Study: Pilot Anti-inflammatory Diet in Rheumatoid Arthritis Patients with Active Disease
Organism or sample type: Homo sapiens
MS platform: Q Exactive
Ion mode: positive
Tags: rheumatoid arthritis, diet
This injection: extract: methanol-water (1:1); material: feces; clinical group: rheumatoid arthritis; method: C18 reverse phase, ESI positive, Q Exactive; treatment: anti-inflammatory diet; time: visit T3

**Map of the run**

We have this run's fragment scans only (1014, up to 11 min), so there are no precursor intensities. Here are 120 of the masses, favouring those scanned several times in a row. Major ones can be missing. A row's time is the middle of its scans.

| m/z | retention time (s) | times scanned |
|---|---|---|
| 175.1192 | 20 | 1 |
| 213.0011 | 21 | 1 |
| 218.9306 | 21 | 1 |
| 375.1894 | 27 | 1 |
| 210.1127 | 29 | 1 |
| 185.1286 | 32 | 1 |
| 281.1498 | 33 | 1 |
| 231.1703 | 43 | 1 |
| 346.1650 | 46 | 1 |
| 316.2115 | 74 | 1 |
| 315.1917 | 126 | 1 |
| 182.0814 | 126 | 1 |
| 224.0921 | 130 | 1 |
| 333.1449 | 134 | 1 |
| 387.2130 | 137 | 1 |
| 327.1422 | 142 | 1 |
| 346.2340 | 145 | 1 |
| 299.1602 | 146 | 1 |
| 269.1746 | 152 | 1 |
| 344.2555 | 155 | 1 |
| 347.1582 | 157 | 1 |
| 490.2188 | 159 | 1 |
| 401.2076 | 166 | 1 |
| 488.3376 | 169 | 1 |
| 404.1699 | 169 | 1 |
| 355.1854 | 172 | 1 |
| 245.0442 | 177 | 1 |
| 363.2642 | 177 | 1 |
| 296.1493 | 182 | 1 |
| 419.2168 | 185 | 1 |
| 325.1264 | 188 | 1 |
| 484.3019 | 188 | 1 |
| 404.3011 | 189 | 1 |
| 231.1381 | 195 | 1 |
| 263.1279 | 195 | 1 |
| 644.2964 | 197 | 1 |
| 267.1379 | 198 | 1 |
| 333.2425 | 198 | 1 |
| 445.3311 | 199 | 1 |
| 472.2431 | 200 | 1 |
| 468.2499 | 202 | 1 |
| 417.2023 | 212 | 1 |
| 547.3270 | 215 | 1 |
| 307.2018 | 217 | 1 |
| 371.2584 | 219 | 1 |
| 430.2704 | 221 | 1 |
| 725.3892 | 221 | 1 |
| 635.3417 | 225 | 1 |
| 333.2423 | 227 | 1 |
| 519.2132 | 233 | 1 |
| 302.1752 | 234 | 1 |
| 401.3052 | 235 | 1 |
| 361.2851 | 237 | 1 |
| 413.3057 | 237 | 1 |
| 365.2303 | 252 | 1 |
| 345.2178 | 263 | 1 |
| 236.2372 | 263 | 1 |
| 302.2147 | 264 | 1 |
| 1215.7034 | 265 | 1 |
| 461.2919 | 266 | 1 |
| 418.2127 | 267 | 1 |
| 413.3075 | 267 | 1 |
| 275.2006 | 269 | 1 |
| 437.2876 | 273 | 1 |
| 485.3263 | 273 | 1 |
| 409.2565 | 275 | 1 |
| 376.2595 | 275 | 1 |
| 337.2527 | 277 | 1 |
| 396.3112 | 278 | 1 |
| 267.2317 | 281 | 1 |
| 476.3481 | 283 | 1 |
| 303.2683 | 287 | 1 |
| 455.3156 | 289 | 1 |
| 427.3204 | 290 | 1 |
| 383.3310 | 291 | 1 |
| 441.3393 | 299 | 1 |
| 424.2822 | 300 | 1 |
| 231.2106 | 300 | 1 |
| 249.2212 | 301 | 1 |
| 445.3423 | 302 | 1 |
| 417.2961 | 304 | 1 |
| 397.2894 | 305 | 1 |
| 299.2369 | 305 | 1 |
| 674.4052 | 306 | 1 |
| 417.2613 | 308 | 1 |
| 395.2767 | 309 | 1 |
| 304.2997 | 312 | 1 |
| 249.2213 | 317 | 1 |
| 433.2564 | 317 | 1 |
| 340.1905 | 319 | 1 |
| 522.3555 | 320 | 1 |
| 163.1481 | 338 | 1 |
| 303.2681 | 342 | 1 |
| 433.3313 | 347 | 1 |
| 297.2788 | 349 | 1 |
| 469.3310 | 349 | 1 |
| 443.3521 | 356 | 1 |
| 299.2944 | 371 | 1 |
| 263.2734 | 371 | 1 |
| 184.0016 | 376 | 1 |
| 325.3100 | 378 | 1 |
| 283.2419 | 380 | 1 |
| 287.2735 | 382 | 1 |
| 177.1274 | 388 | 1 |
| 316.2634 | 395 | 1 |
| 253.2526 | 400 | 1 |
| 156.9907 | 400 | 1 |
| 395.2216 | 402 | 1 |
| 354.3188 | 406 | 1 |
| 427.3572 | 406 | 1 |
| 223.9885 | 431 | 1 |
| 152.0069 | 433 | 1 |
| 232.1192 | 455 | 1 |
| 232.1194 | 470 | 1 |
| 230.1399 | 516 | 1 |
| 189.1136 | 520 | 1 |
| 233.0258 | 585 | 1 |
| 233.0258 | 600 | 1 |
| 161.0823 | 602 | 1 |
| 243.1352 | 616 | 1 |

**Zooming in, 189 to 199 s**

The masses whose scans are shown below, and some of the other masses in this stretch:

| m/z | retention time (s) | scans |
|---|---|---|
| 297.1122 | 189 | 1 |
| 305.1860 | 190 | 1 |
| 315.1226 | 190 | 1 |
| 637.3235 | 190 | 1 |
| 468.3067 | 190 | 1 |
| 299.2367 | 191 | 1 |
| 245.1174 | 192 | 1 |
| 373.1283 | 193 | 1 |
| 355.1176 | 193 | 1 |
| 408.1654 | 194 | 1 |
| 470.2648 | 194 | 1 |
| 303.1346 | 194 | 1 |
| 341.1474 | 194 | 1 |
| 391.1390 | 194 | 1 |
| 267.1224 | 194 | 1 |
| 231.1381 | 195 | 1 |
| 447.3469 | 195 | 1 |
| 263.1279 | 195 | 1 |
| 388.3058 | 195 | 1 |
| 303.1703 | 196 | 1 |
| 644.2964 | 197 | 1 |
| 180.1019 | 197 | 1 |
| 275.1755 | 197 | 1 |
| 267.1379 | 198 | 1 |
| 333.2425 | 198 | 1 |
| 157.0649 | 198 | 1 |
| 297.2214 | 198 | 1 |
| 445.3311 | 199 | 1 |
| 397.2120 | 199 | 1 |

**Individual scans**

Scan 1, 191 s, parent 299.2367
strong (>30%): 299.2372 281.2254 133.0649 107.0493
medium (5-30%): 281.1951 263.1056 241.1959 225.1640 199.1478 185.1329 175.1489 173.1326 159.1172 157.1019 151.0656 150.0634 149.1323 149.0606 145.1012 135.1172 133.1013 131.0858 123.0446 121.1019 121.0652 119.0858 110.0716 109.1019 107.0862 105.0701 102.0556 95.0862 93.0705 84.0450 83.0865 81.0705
Fragments with one fitting formula: 173.1326 C13H17+, 159.1172 C12H15+, 157.1019 C12H13+, 145.1012 C11H13+, 135.1172 C10H15+, 133.1013 C10H13+, 131.0858 C10H11+, 121.1019 C9H13+, 121.0652 C8H9O+, 119.0858 C9H11+, 109.1019 C8H13+, 107.0862 C8H11+, 107.0493 C7H7O+, 105.0701 C8H9+, 95.0862 C7H11+, 93.0705 C7H9+, 84.0450 C4H6NO+, 81.0705 C6H9+.

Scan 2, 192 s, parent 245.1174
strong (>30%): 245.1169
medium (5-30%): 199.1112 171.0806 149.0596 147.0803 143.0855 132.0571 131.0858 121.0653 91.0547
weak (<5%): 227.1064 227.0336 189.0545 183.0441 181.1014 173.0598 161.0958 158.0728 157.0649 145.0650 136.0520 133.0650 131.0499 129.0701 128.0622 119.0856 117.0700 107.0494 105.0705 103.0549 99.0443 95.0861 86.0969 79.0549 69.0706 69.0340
The ion is best explained as C15H17O3+.
Peak assignments:
  69.0340 = C4H5O+
  69.0706 = C5H9+
  79.0549 = C6H7+
  91.0547 = C7H7+
  95.0861 = C7H11+
  99.0443 = C5H7O2+
  103.0549 = C8H7+
  105.0705 = C8H9+
  107.0494 = C7H7O+
  117.0700 = C9H9+
  119.0856 = C9H11+
  121.0653 = C8H9O+
  128.0622 = C10H8+•
  129.0701 = C10H9+
  131.0499 = C9H7O+
  131.0858 = C10H11+
  132.0571 = C9H8O+•
  133.0650 = C9H9O+
  136.0520 = C8H8O2+•
  143.0855 = C11H11+
  145.0650 = C10H9O+
  147.0803 = C10H11O+
  149.0596 = C9H9O2+
  157.0649 = C11H9O+
  158.0728 = C11H10O+•
  161.0958 = C11H13O+
  171.0806 = C12H11O+
  173.0598 = C11H9O2+
  181.1014 = C14H13+
  183.0441 = C12H7O2+
  189.0545 = C11H9O3+
  227.1064 = C15H15O2+
  245.1169 = C15H17O3+ precursor

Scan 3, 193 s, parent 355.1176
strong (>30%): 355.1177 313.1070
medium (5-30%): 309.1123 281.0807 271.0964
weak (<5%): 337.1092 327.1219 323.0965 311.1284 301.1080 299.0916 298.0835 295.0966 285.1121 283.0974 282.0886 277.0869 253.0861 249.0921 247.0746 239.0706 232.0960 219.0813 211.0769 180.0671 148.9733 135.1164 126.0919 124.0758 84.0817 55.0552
Ion formula C20H19O6+; adduct and structure open.
Peak assignments:
  253.0861 = C16H13O3+
  271.0964 = C16H15O4+
  277.0869 = C18H13O3+
  281.0807 = C17H13O4+
  283.0974 = C17H15O4+
  285.1121 = C17H17O4+
  309.1123 = C19H17O4+
  313.1070 = C18H17O5+
  355.1177 = C20H19O6+ precursor

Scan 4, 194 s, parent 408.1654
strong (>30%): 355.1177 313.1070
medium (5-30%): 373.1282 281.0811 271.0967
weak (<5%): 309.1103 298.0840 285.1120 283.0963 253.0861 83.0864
Ion formula C20H26NO8+; adduct and structure open.
Peak assignments:
  271.0967 = C16H15O4+
  281.0811 = C17H13O4+
  313.1070 = C18H17O5+
  355.1177 = C20H19O6+
  373.1282 = C20H21O7+

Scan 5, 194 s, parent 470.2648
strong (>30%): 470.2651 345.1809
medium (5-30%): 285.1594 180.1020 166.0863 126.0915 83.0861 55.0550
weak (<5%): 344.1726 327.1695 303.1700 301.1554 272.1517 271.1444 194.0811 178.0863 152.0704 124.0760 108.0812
Ion formula probably C26H36N3O5+. May be an in-source fragment.
Peak assignments:
  55.0550 = C4H7+
  83.0861 = C6H11+
  126.0915 = C7H12NO+
  166.0863 = C9H12NO2+
  180.1020 = C10H14NO2+
  345.1809 = C19H25N2O4+
  470.2651 = C26H36N3O5+ precursor

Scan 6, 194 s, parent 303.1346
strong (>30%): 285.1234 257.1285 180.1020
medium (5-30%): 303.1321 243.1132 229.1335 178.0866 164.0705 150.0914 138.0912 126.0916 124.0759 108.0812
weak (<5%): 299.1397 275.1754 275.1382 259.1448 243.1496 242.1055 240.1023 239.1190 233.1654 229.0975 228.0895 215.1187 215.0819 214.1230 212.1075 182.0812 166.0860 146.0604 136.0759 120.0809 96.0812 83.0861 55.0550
Ion C16H19N2O4+, likely [M+H]+ of C16H18N2O4; structure open.
Peak assignments:
  83.0861 = C6H11+
  108.0812 = C7H10N+
  124.0759 = C7H10NO+
  126.0916 = C7H12NO+
  136.0759 = C8H10NO+
  138.0912 = C8H12NO+
  150.0914 = C9H12NO+
  164.0705 = C9H10NO2+
  178.0866 = C10H12NO2+
  180.1020 = C10H14NO2+
  229.1335 = C14H17N2O+
  243.1132 = C14H15N2O2+
  257.1285 = C15H17N2O2+
  285.1234 = C16H17N2O3+
  303.1321 = C16H19N2O4+ precursor

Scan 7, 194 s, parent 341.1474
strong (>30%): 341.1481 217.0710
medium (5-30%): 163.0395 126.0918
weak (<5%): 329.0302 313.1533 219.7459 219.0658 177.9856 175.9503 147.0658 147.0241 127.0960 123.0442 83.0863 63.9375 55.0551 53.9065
Ion formula probably C17H22N2NaO4+. A better scan would help confirm this.
Peak assignments:
  55.0551 = C4H7+
  83.0863 = C6H11+
  123.0442 = C7H7O2+
  126.0918 = C7H12NO+
  147.0658 = C6H11O4+
  163.0395 = C9H7O3+
  217.0710 = C10H12NNaO3+•
  219.0658 = C12H11O4+
  313.1533 = C16H22N2NaO3+
  341.1481 = C17H22N2NaO4+ precursor

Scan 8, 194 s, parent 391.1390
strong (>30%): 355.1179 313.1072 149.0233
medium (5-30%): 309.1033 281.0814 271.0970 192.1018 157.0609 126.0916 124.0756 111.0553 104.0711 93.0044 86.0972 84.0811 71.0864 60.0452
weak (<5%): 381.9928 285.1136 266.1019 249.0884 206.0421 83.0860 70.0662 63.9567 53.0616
Ion C20H23O8+, likely [M+H]+ of C20H22O8; structure open.
Peak assignments:
  71.0864 = C5H11+
  83.0860 = C6H11+
  149.0233 = C8H5O3+
  271.0970 = C16H15O4+
  281.0814 = C17H13O4+
  285.1136 = C17H17O4+
  313.1072 = C18H17O5+
  355.1179 = C20H19O6+

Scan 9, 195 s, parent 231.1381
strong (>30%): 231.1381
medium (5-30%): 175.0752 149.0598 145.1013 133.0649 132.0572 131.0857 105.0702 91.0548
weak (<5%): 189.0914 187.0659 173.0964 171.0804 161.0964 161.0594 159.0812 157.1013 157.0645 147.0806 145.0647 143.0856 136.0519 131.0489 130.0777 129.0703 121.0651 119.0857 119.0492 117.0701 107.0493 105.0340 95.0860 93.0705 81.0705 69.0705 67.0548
Ion formula C15H19O2+; adduct and structure open.
Peak assignments:
  67.0548 = C5H7+
  69.0705 = C5H9+
  81.0705 = C6H9+
  91.0548 = C7H7+
  93.0705 = C7H9+
  95.0860 = C7H11+
  105.0340 = C7H5O+
  105.0702 = C8H9+
  107.0493 = C7H7O+
  117.0701 = C9H9+
  119.0492 = C8H7O+
  119.0857 = C9H11+
  121.0651 = C8H9O+
  129.0703 = C10H9+
  130.0777 = C10H10+•
  131.0489 = C9H7O+
  131.0857 = C10H11+
  132.0572 = C9H8O+•
  133.0649 = C9H9O+
  136.0519 = C8H8O2+•
  143.0856 = C11H11+
  145.0647 = C10H9O+
  145.1013 = C11H13+
  147.0806 = C10H11O+
  149.0598 = C9H9O2+
  157.0645 = C11H9O+
  157.1013 = C12H13+
  159.0812 = C11H11O+
  161.0594 = C10H9O2+
  161.0964 = C11H13O+
  171.0804 = C12H11O+
  173.0964 = C12H13O+
  175.0752 = C11H11O2+
  189.0914 = C12H13O2+
  231.1381 = C15H19O2+ precursor

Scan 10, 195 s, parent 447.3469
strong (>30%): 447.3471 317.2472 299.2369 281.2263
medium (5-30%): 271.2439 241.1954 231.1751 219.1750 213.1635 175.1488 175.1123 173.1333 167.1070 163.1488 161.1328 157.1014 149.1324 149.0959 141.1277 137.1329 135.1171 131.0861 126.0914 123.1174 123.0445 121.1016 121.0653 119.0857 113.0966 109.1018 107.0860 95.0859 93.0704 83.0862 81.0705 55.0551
Ion formula C28H47O4+; adduct and structure open.
Peak assignments:
  55.0551 = C4H7+
  81.0705 = C6H9+
  83.0862 = C6H11+
  93.0704 = C7H9+
  95.0859 = C7H11+
  107.0860 = C8H11+
  109.1018 = C8H13+
  113.0966 = C7H13O+
  119.0857 = C9H11+
  121.0653 = C8H9O+
  121.1016 = C9H13+
  123.0445 = C7H7O2+
  123.1174 = C9H15+
  131.0861 = C10H11+
  135.1171 = C10H15+
  137.1329 = C10H17+
  141.1277 = C9H17O+
  149.0959 = C10H13O+
  149.1324 = C11H17+
  157.1014 = C12H13+
  161.1328 = C12H17+
  163.1488 = C12H19+
  167.1070 = C10H15O2+
  173.1333 = C13H17+
  175.1123 = C12H15O+
  175.1488 = C13H19+
  213.1635 = C16H21+
  219.1750 = C15H23O+
  231.1751 = C16H23O+
  241.1954 = C18H25+
  299.2369 = C21H31O+
  447.3471 = C28H47O4+ precursor

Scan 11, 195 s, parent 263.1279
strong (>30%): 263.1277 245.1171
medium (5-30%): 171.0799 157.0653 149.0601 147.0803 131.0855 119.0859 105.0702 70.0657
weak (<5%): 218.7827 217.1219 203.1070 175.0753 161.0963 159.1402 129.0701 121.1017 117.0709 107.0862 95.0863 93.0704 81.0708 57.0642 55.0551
Ion formula C15H19O4+; adduct and structure open.
Peak assignments:
  93.0704 = C7H9+
  105.0702 = C8H9+
  107.0862 = C8H11+
  117.0709 = C9H9+
  119.0859 = C9H11+
  121.1017 = C9H13+
  129.0701 = C10H9+
  131.0855 = C10H11+
  147.0803 = C10H11O+
  149.0601 = C9H9O2+
  157.0653 = C11H9O+
  161.0963 = C11H13O+
  171.0799 = C12H11O+
  203.1070 = C13H15O2+
  217.1219 = C14H17O2+
  245.1171 = C15H17O3+
  263.1277 = C15H19O4+ precursor

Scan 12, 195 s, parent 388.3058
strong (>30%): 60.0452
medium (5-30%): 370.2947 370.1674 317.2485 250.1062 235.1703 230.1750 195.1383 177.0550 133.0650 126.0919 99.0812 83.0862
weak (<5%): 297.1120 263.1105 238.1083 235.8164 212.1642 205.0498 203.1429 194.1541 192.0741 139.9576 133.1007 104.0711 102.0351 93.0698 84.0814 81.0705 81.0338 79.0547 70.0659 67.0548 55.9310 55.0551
Ion formula probably C21H42NO5+.
Candidates for C21H41NO5 [M+H]+, with the chance of each:
  Mycestericin F, CCCCCCC(=O)CCCCCCCCCCC(O)C(N)(CO)C(=O)O 0.36
  something else 0.64
Peak assignments:
  60.0452 = C2H6NO+
  81.0338 = C5H5O+
  83.0862 = C6H11+
  84.0814 = C5H10N+
  99.0812 = C6H11O+
  126.0919 = C7H12NO+
  133.0650 = C9H9O+
  195.1383 = C12H19O2+
  230.1750 = C12H24NO3+
  317.2485 = C21H33O2+

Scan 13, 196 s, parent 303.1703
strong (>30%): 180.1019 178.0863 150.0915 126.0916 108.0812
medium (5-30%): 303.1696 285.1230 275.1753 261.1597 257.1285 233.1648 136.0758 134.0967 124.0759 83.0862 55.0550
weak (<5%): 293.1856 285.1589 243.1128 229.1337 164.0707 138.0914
Ion formula C17H23N2O3+; adduct and structure open.
Peak assignments:
  55.0550 = C4H7+
  83.0862 = C6H11+
  108.0812 = C7H10N+
  124.0759 = C7H10NO+
  126.0916 = C7H12NO+
  134.0967 = C9H12N+
  136.0758 = C8H10NO+
  150.0915 = C9H12NO+
  178.0863 = C10H12NO2+
  180.1019 = C10H14NO2+
  229.1337 = C14H17N2O+
  233.1648 = C14H21N2O+
  257.1285 = C15H17N2O2+
  261.1597 = C15H21N2O2+
  275.1753 = C16H23N2O2+
  303.1696 = C17H23N2O3+ precursor

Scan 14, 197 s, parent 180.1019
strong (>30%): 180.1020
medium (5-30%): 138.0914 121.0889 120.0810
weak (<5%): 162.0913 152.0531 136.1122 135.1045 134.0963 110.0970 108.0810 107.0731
Ion formula C10H14NO2+; adduct and structure open.
Peak assignments:
  108.0810 = C7H10N+
  110.0970 = C7H12N+
  120.0810 = C8H10N+
  121.0889 = C8H11N+•
  134.0963 = C9H12N+
  136.1122 = C9H14N+
  138.0914 = C8H12NO+
  162.0913 = C10H12NO+
  180.1020 = C10H14NO2+ precursor

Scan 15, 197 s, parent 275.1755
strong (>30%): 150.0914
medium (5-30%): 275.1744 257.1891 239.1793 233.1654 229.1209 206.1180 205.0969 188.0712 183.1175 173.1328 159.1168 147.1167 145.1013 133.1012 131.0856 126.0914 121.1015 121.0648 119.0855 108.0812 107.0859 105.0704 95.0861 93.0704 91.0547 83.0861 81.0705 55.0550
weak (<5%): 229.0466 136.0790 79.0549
Ion formula probably C16H23N2O2+. A better scan would help confirm this.
Peak assignments:
  55.0550 = C4H7+
  79.0549 = C6H7+
  81.0705 = C6H9+
  83.0861 = C6H11+
  91.0547 = C7H7+
  93.0704 = C7H9+
  95.0861 = C7H11+
  105.0704 = C8H9+
  107.0859 = C8H11+
  108.0812 = C7H10N+
  119.0855 = C9H11+
  121.0648 = C8H9O+
  121.1015 = C9H13+
  126.0914 = C7H12NO+
  131.0856 = C10H11+
  133.1012 = C10H13+
  145.1013 = C11H13+
  147.1167 = C11H15+
  150.0914 = C9H12NO+
  159.1168 = C12H15+
  173.1328 = C13H17+
  183.1175 = C14H15+
  188.0712 = C11H10NO2+
  205.0969 = C11H13N2O2+
  206.1180 = C12H16NO2+
  233.1654 = C14H21N2O+
  275.1744 = C16H23N2O2+ precursor

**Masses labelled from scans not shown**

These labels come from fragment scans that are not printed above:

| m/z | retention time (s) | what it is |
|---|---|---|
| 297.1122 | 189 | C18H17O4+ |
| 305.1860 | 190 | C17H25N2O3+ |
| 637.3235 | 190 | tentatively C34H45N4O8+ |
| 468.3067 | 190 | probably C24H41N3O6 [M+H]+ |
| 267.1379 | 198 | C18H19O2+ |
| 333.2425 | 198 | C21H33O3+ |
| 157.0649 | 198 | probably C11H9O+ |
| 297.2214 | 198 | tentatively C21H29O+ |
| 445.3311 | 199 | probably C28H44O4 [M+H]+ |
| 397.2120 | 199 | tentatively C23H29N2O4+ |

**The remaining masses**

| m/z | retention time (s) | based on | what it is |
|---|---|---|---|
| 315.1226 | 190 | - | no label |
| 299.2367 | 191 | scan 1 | no label |
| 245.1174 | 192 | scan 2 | C15H17O3+ |
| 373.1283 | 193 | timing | probably [M+H-H2O]+ of the molecule that gives 391.1390 (C20H22O8) |
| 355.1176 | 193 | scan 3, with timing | probably [M+H-2H2O]+ of the molecule that gives 391.1390 (C20H22O8) |
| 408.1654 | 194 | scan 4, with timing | probably [M+NH4]+ of the molecule that gives 391.1390 (C20H22O8) |
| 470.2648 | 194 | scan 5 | tentatively C26H36N3O5+ |
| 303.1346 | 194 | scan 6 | probably C16H18N2O4 [M+H]+ |
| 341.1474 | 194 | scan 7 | tentatively C17H22N2NaO4+ |
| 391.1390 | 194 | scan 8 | probably C20H22O8 [M+H]+ |
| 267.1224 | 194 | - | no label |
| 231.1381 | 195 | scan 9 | C15H19O2+ |
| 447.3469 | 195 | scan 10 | C28H47O4+ |
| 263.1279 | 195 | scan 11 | C15H19O4+ |
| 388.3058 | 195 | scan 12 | tentatively C21H42NO5+ |
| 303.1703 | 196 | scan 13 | C17H23N2O3+ |
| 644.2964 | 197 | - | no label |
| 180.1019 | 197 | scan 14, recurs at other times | C10H14NO2+ (perhaps background, or a peak's tail) |
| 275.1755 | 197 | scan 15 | tentatively C16H23N2O2+ |

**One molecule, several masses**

- At 194 s, 4 masses probably come from one molecule, C20H22O8: 391.1390 [M+H]+, 408.1654 [M+NH4]+, 373.1283 [M+H-H2O]+ and 355.1176 [M+H-2H2O]+.